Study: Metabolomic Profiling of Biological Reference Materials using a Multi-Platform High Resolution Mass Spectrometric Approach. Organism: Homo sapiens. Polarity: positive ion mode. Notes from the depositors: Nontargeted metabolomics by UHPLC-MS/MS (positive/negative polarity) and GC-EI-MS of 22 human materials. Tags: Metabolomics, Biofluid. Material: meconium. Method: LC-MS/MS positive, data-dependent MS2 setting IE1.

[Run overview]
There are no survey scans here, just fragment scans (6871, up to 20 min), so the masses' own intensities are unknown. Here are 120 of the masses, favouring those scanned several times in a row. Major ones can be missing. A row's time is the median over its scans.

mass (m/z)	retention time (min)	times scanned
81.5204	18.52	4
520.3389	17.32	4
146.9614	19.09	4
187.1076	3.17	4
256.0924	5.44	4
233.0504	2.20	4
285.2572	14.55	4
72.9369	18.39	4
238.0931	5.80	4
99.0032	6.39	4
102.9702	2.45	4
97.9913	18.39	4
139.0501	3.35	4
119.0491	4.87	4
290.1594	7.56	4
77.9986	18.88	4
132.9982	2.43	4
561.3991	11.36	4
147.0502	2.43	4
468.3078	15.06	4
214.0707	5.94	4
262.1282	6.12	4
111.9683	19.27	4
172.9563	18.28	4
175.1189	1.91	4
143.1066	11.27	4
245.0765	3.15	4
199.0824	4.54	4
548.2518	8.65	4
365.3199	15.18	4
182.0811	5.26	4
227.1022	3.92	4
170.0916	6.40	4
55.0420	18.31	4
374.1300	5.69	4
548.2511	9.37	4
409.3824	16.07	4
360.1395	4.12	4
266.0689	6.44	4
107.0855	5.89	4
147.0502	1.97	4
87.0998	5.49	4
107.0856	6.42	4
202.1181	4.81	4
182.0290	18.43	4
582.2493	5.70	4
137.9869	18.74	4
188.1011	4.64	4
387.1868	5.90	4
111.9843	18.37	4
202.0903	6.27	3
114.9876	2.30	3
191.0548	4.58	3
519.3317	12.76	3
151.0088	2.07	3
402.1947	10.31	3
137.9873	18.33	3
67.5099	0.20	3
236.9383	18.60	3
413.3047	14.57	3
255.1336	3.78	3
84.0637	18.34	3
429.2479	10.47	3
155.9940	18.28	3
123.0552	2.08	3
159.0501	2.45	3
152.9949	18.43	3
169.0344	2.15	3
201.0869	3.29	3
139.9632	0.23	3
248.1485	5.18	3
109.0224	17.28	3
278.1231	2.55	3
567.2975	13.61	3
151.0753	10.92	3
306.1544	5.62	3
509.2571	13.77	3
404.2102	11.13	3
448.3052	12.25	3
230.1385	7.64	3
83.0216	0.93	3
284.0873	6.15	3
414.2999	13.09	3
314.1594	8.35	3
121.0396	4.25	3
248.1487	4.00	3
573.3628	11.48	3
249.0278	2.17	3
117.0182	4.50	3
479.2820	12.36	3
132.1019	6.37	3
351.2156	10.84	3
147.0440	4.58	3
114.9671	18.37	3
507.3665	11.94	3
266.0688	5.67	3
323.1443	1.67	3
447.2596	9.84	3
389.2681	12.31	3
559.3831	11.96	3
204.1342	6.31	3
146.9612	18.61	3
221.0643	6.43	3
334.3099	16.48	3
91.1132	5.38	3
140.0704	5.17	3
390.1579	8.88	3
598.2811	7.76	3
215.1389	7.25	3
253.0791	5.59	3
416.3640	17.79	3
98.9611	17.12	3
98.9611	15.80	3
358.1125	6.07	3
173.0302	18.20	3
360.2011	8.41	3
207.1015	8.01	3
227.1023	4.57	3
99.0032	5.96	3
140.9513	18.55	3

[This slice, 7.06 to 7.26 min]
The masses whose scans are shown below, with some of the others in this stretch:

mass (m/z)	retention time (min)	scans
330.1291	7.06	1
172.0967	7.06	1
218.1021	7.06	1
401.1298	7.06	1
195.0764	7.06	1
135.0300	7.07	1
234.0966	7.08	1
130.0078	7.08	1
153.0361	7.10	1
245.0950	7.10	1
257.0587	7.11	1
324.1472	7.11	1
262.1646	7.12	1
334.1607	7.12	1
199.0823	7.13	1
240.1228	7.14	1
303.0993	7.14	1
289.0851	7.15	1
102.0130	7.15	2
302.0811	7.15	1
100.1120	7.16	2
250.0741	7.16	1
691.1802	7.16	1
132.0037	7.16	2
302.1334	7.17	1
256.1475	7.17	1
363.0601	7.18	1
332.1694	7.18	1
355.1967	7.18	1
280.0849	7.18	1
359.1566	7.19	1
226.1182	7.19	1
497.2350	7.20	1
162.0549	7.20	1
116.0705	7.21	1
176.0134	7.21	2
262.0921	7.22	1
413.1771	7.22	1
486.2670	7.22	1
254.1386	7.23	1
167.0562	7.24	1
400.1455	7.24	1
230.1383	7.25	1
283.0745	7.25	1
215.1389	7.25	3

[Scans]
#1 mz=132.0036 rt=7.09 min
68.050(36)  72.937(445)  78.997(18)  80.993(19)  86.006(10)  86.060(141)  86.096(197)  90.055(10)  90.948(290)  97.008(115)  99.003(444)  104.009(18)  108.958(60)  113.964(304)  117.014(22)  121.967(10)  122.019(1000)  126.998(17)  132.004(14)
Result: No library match. No formula scored well.

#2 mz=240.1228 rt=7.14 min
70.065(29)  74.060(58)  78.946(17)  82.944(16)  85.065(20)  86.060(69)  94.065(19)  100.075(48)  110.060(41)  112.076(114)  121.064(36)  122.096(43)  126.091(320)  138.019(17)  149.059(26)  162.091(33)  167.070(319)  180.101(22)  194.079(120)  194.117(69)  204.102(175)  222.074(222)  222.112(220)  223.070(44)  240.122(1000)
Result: Ion formula C12H18NO4+; adduct and structure open. Estimated probability 0.99.
Peaks: m/z 240.122 C12H18NO4+ precursor | m/z 222.112 C12H16NO3+ | m/z 204.102 C12H14NO2+ | m/z 194.117 C11H16NO2+ | m/z 180.101 C10H14NO2+ | m/z 167.070 C9H11O3+ | m/z 162.091 C10H12NO+ | m/z 149.059 C9H9O2+ | m/z 138.019 C6H4NO3+ | m/z 126.091 C7H12NO+ | m/z 122.096 C8H12N+ | m/z 121.064 C8H9O+ | m/z 112.076 C6H10NO+ | m/z 110.060 C6H8NO+ | m/z 100.075 C5H10NO+ | m/z 94.065 C6H8N+ | m/z 86.060 C4H8NO+ | m/z 85.065 C5H9O+ | m/z 74.060 C3H8NO+ | m/z 70.065 C4H8N+

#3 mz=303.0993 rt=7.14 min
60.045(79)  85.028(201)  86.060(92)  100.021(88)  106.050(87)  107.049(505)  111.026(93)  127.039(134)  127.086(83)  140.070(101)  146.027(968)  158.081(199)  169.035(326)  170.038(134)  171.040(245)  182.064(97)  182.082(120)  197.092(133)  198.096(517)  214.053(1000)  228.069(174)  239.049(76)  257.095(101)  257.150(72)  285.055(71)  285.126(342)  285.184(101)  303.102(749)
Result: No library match. No formula scored well. Losses from the precursor: CH2O2 to 257.095. Fragments with one fitting formula: 171.040 C6H7N2O4+, 158.081 C7H12NO3+, 140.070 C7H10NO2+, 127.086 C6H11N2O+, 127.039 C6H7O3+, 107.049 C7H7O+, 106.050 C3H8NO3+, 86.060 C4H8NO+, 85.028 C4H5O2+, 60.045 C2H6NO+.

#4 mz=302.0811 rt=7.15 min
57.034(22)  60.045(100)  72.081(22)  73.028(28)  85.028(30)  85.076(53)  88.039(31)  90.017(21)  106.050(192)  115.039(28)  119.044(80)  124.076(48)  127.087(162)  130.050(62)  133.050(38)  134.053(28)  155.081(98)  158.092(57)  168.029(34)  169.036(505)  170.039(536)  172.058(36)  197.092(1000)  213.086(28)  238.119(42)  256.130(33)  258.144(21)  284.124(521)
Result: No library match. No formula scored well. Losses from the precursor: C5H8O4 to 170.039. Fragments with one fitting formula: 158.092 C6H12N3O2+, 155.081 C7H11N2O2+, 130.050 C5H8NO3+, 127.087 C6H11N2O+, 106.050 C3H8NO3+, 85.076 C4H9N2+, 60.045 C2H6NO+.

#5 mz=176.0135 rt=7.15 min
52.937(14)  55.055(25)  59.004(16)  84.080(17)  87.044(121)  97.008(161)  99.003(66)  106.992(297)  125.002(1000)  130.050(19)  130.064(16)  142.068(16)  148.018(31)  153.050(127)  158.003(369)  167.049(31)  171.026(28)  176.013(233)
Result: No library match. No formula scored well. Losses from the precursor: H2O to 158.003.

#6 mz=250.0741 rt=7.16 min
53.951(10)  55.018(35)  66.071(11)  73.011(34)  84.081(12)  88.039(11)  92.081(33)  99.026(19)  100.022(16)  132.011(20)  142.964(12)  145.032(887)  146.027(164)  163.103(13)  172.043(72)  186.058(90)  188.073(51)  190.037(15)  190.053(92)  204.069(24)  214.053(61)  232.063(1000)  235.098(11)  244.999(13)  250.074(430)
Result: Ion C9H16NO5S+, likely [M+H]+ of C9H15NO5S; structure open. Estimated probability 0.97. Likely class: Carboxylic acids and derivatives.
Peaks: m/z 250.074 C9H16NO5S+ precursor | m/z 232.063 C9H14NO4S+ | m/z 214.053 C9H12NO3S+ | m/z 190.053 C7H12NO3S+ | m/z 188.073 C8H14NO2S+ | m/z 186.058 C8H12NO2S+ | m/z 172.043 C7H10NO2S+ | m/z 146.027 C5H8NO2S+ | m/z 145.032 C6H9O2S+
Chance of each structure for C9H15NO5S [M+H]+: C=CCSCC(NC(CO)C(=O)O)C(=O)O (in silico) (12%) | other (88%)

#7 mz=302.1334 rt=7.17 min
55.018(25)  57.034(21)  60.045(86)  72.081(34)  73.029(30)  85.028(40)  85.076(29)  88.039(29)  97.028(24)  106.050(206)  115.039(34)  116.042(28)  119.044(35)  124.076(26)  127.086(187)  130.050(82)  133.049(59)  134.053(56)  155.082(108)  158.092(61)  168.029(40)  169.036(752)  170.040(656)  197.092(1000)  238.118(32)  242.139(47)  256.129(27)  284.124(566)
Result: Tentative composition C12H20N3O6+. Estimated probability 0.61.
Peaks: m/z 284.124 C12H18N3O5+ | m/z 197.092 C9H13N2O3+ | m/z 158.092 C6H12N3O2+ | m/z 155.082 C7H11N2O2+ | m/z 133.049 C5H9O4+ | m/z 130.050 C5H8NO3+ | m/z 127.086 C6H11N2O+ | m/z 106.050 C3H8NO3+ | m/z 60.045 C2H6NO+

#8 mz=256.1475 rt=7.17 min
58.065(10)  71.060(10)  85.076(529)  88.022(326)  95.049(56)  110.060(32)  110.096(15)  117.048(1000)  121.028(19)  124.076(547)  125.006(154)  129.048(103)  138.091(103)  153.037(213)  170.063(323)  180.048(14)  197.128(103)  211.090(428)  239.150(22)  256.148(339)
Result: Ion formula C12H22N3OS+; adduct and structure open. Estimated probability 0.91.
Peaks: m/z 256.148 C12H22N3OS+ precursor | m/z 211.090 C10H15N2OS+ | m/z 170.063 C8H12NOS+ | m/z 153.037 C8H9OS+ | m/z 138.091 C8H12NO+ | m/z 129.048 C5H9N2S+ | m/z 125.006 C6H5OS+ | m/z 124.076 C7H10NO+ | m/z 117.048 C4H9N2S+ | m/z 95.049 C6H7O+ | m/z 88.022 C3H6NS+ | m/z 85.076 C4H9N2+

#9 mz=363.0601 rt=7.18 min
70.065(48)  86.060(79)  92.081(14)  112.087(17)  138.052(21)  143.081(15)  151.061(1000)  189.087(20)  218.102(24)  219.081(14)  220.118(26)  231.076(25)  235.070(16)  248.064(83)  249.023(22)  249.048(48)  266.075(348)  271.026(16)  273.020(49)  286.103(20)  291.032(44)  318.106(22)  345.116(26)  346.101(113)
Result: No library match. Ranked ion formulas (unconfirmed): C11H15N4O8S+, score 0.25. Fragments with one fitting formula: 151.061 C6H7N4O+, 86.060 C4H8NO+.

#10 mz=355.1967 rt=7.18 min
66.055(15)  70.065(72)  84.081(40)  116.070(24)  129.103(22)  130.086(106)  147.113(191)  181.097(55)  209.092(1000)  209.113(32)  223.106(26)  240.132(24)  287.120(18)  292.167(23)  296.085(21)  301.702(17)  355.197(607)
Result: Ion C16H27N4O5+, likely [M+H]+ of C16H26N4O5; structure open. Estimated probability 0.78.
Peaks: m/z 355.197 C16H27N4O5+ precursor | m/z 209.092 C10H13N2O3+ | m/z 181.097 C9H13N2O2+ | m/z 147.113 C6H15N2O2+ | m/z 130.086 C6H12NO2+ | m/z 70.065 C4H8N+

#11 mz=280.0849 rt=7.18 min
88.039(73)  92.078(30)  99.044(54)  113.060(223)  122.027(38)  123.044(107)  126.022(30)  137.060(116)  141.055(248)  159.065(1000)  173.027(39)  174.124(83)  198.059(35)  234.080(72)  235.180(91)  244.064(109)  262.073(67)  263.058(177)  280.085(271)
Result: Ion C10H18NO6S+, likely [M+H]+ of C10H17NO6S; structure open. Estimated probability 0.99. Likely class: Carboxylic acids and derivatives.
Peaks: m/z 280.085 C10H18NO6S+ precursor | m/z 263.058 C10H15O6S+ | m/z 244.064 C10H14NO4S+ | m/z 234.080 C9H16NO4S+ | m/z 159.065 C7H11O4+ | m/z 141.055 C7H9O3+ | m/z 137.060 C8H9O2+ | m/z 123.044 C7H7O2+ | m/z 113.060 C6H9O2+ | m/z 99.044 C5H7O2+ | m/z 88.039 C3H6NO2+
Chance of each structure for C10H17NO6S [M+H]+: NC(CSC(CCC(=O)O)CCC(=O)O)C(=O)O (in silico) (12%) | CC(SCC(N)C(=O)O)C(CCC(=O)O)C(=O)O (in silico) (4%) | other (84%)

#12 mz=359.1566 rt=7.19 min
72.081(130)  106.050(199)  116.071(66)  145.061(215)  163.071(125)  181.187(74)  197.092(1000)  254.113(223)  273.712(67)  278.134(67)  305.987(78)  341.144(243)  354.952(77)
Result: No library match. Ranked ion formulas (unconfirmed): C14H23N4O7+, score 0.15; C12H28N2O8P+, score 0.14. Fragments with one fitting formula: 145.061 C5H9N2O3+, 116.071 C5H10NO2+, 106.050 C3H8NO3+, 72.081 C4H10N+.

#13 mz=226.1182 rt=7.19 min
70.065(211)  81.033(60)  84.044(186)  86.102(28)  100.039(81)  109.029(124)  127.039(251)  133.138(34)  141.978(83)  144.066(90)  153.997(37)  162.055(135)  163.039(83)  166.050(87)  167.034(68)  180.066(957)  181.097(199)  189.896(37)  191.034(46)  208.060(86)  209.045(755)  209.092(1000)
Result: Tentative composition C10H16N3O3+. Estimated probability 0.61.
Peaks: m/z 209.092 C10H13N2O3+ | m/z 181.097 C9H13N2O2+ | m/z 180.066 C9H10NO3+ | m/z 166.050 C8H8NO3+ | m/z 162.055 C9H8NO2+ | m/z 144.066 C6H10NO3+ | m/z 127.039 C6H7O3+ | m/z 109.029 C6H5O2+ | m/z 100.039 C4H6NO2+ | m/z 84.044 C4H6NO+ | m/z 81.033 C5H5O+ | m/z 70.065 C4H8N+

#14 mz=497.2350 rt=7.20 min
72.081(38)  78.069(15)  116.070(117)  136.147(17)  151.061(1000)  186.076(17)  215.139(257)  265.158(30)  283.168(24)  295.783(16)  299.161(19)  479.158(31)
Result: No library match. Ranked ion formulas (unconfirmed): C21H33N6O8+, score 0.16. Fragments with one fitting formula: 151.061 C6H7N4O+, 116.070 C5H10NO2+.

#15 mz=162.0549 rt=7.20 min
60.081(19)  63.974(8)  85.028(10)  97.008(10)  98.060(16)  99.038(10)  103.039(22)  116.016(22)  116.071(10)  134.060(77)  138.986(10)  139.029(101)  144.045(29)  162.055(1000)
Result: Ion C9H8NO2+, likely [M+H]+ of C9H7NO2; structure open.

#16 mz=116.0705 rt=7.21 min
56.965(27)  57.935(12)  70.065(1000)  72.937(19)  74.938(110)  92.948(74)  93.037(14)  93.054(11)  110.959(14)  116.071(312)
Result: Ion formula C5H10NO2+; adduct and structure open. Estimated probability 0.99. Likely class: Carboxylic acids and derivatives. Possibly formed in the source.
Peaks: m/z 116.071 C5H10NO2+ precursor | m/z 70.065 C4H8N+

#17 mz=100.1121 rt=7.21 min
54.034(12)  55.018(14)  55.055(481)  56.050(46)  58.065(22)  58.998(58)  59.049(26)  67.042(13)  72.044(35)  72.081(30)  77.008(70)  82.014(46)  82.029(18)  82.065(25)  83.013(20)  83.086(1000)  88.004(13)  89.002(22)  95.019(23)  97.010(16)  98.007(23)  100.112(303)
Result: Ion formula C6H14N+; adduct and structure open. Estimated probability 1.00. Likely class: Organonitrogen compounds.
Peaks: m/z 100.112 C6H14N+ precursor | m/z 83.086 C6H11+ | m/z 56.050 C3H6N+ | m/z 55.055 C4H7+

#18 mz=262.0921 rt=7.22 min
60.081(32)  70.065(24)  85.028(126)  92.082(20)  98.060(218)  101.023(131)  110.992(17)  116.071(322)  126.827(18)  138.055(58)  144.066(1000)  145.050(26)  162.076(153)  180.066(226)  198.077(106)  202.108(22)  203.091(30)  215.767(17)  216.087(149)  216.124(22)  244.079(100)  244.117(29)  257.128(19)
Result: Ion formula C10H16NO7+; adduct and structure open. Estimated probability 1.00. Likely class: Carboxylic acids and derivatives.
Peaks: m/z 216.087 C9H14NO5+ | m/z 198.077 C9H12NO4+ | m/z 180.066 C9H10NO3+ | m/z 162.076 C6H12NO4+ | m/z 144.066 C6H10NO3+ | m/z 138.055 C7H8NO2+ | m/z 116.071 C5H10NO2+ | m/z 101.023 C4H5O3+ | m/z 98.060 C5H8NO+ | m/z 85.028 C4H5O2+

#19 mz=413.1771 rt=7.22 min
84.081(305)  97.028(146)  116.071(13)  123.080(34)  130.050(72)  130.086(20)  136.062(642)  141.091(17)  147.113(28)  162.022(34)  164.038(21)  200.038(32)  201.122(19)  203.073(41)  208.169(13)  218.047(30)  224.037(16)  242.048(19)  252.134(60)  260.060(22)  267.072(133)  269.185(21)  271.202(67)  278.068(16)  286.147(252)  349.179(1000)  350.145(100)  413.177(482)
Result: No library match. No formula scored well. Fragments with one fitting formula: 136.062 C5H6N5+, 130.050 C5H8NO3+, 97.028 C5H5O2+, 84.081 C5H10N+. Commonly read as 136.062 (protonated adenine), 84.081 (lysine or pipecolate immonium), though other structures fit.

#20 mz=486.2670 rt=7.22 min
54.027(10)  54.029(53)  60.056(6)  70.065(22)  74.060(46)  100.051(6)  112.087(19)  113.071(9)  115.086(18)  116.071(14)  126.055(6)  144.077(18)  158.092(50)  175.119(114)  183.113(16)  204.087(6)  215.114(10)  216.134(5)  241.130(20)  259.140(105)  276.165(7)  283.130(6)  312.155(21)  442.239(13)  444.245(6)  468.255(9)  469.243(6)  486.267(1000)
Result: Tentative composition C20H36N7O7+. Estimated probability 0.78.
Peaks: m/z 486.267 C20H36N7O7+ precursor | m/z 468.255 C20H34N7O6+ | m/z 444.245 C19H34N5O7+ | m/z 312.155 C14H22N3O5+ | m/z 259.140 C10H19N4O4+ | m/z 241.130 C10H17N4O3+ | m/z 216.134 C9H18N3O3+ | m/z 215.114 C8H15N4O3+ | m/z 183.113 C9H15N2O2+ | m/z 175.119 C6H15N4O2+ | m/z 158.092 C6H12N3O2+ | m/z 144.077 C5H10N3O2+ | m/z 126.055 C6H8NO2+ | m/z 116.071 C5H10NO2+ | m/z 115.086 C5H11N2O+ | m/z 113.071 C5H9N2O+ | m/z 112.087 C5H10N3+ | m/z 100.051 C3H6N3O+ | m/z 74.060 C3H8NO+ | m/z 70.065 C4H8N+

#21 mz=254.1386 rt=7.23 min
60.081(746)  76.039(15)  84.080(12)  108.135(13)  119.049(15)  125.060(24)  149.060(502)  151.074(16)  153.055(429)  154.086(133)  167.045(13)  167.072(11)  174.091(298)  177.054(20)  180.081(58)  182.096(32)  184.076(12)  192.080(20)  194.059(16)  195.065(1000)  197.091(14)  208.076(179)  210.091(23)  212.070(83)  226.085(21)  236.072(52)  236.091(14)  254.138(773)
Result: Ion formula C13H20NO4+; adduct and structure open. Estimated probability 0.99. Likely class: Carboxylic acids and derivatives.
Peaks: m/z 254.138 C13H20NO4+ precursor | m/z 195.065 C10H11O4+ | m/z 174.091 C11H12NO+ | m/z 154.086 C8H12NO2+ | m/z 153.055 C8H9O3+ | m/z 149.060 C9H9O2+ | m/z 60.081 C3H10N+

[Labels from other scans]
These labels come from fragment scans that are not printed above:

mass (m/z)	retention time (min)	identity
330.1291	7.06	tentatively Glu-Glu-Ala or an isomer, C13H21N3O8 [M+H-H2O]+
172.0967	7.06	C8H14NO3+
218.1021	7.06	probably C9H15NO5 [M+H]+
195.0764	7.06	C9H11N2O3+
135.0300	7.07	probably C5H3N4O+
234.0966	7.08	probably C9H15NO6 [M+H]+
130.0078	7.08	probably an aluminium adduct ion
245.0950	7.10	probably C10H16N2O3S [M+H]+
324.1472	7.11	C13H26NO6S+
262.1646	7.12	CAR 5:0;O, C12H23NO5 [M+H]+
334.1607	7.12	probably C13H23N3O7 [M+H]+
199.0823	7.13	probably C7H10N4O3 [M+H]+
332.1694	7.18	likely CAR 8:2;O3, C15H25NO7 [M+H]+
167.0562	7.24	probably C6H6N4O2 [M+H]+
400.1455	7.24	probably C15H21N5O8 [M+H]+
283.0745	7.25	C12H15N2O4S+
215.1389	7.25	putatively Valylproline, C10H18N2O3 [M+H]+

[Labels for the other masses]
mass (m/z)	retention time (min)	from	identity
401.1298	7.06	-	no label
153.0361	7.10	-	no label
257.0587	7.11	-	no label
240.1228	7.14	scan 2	C12H18NO4+
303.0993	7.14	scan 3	no label
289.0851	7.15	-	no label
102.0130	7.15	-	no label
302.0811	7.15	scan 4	no label
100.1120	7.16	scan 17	C6H14N+
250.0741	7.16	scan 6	probably C9H15NO5S [M+H]+
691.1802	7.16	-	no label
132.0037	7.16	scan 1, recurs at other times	no label (perhaps background, or a peak's tail)
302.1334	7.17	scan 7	tentatively C12H20N3O6+
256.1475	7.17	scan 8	C12H22N3OS+
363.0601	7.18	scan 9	no label
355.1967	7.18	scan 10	probably C16H26N4O5 [M+H]+
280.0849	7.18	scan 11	probably C10H17NO6S [M+H]+
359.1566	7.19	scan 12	no label
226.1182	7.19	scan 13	tentatively C10H16N3O3+
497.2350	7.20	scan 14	no label
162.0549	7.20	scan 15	probably C9H7NO2 [M+H]+
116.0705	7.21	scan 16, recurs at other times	C5H10NO2+ (perhaps background, or a peak's tail)
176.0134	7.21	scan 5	no label
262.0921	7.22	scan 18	C10H16NO7+
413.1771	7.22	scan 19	no label
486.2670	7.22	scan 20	tentatively C20H36N7O7+
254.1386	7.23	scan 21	C13H20NO4+
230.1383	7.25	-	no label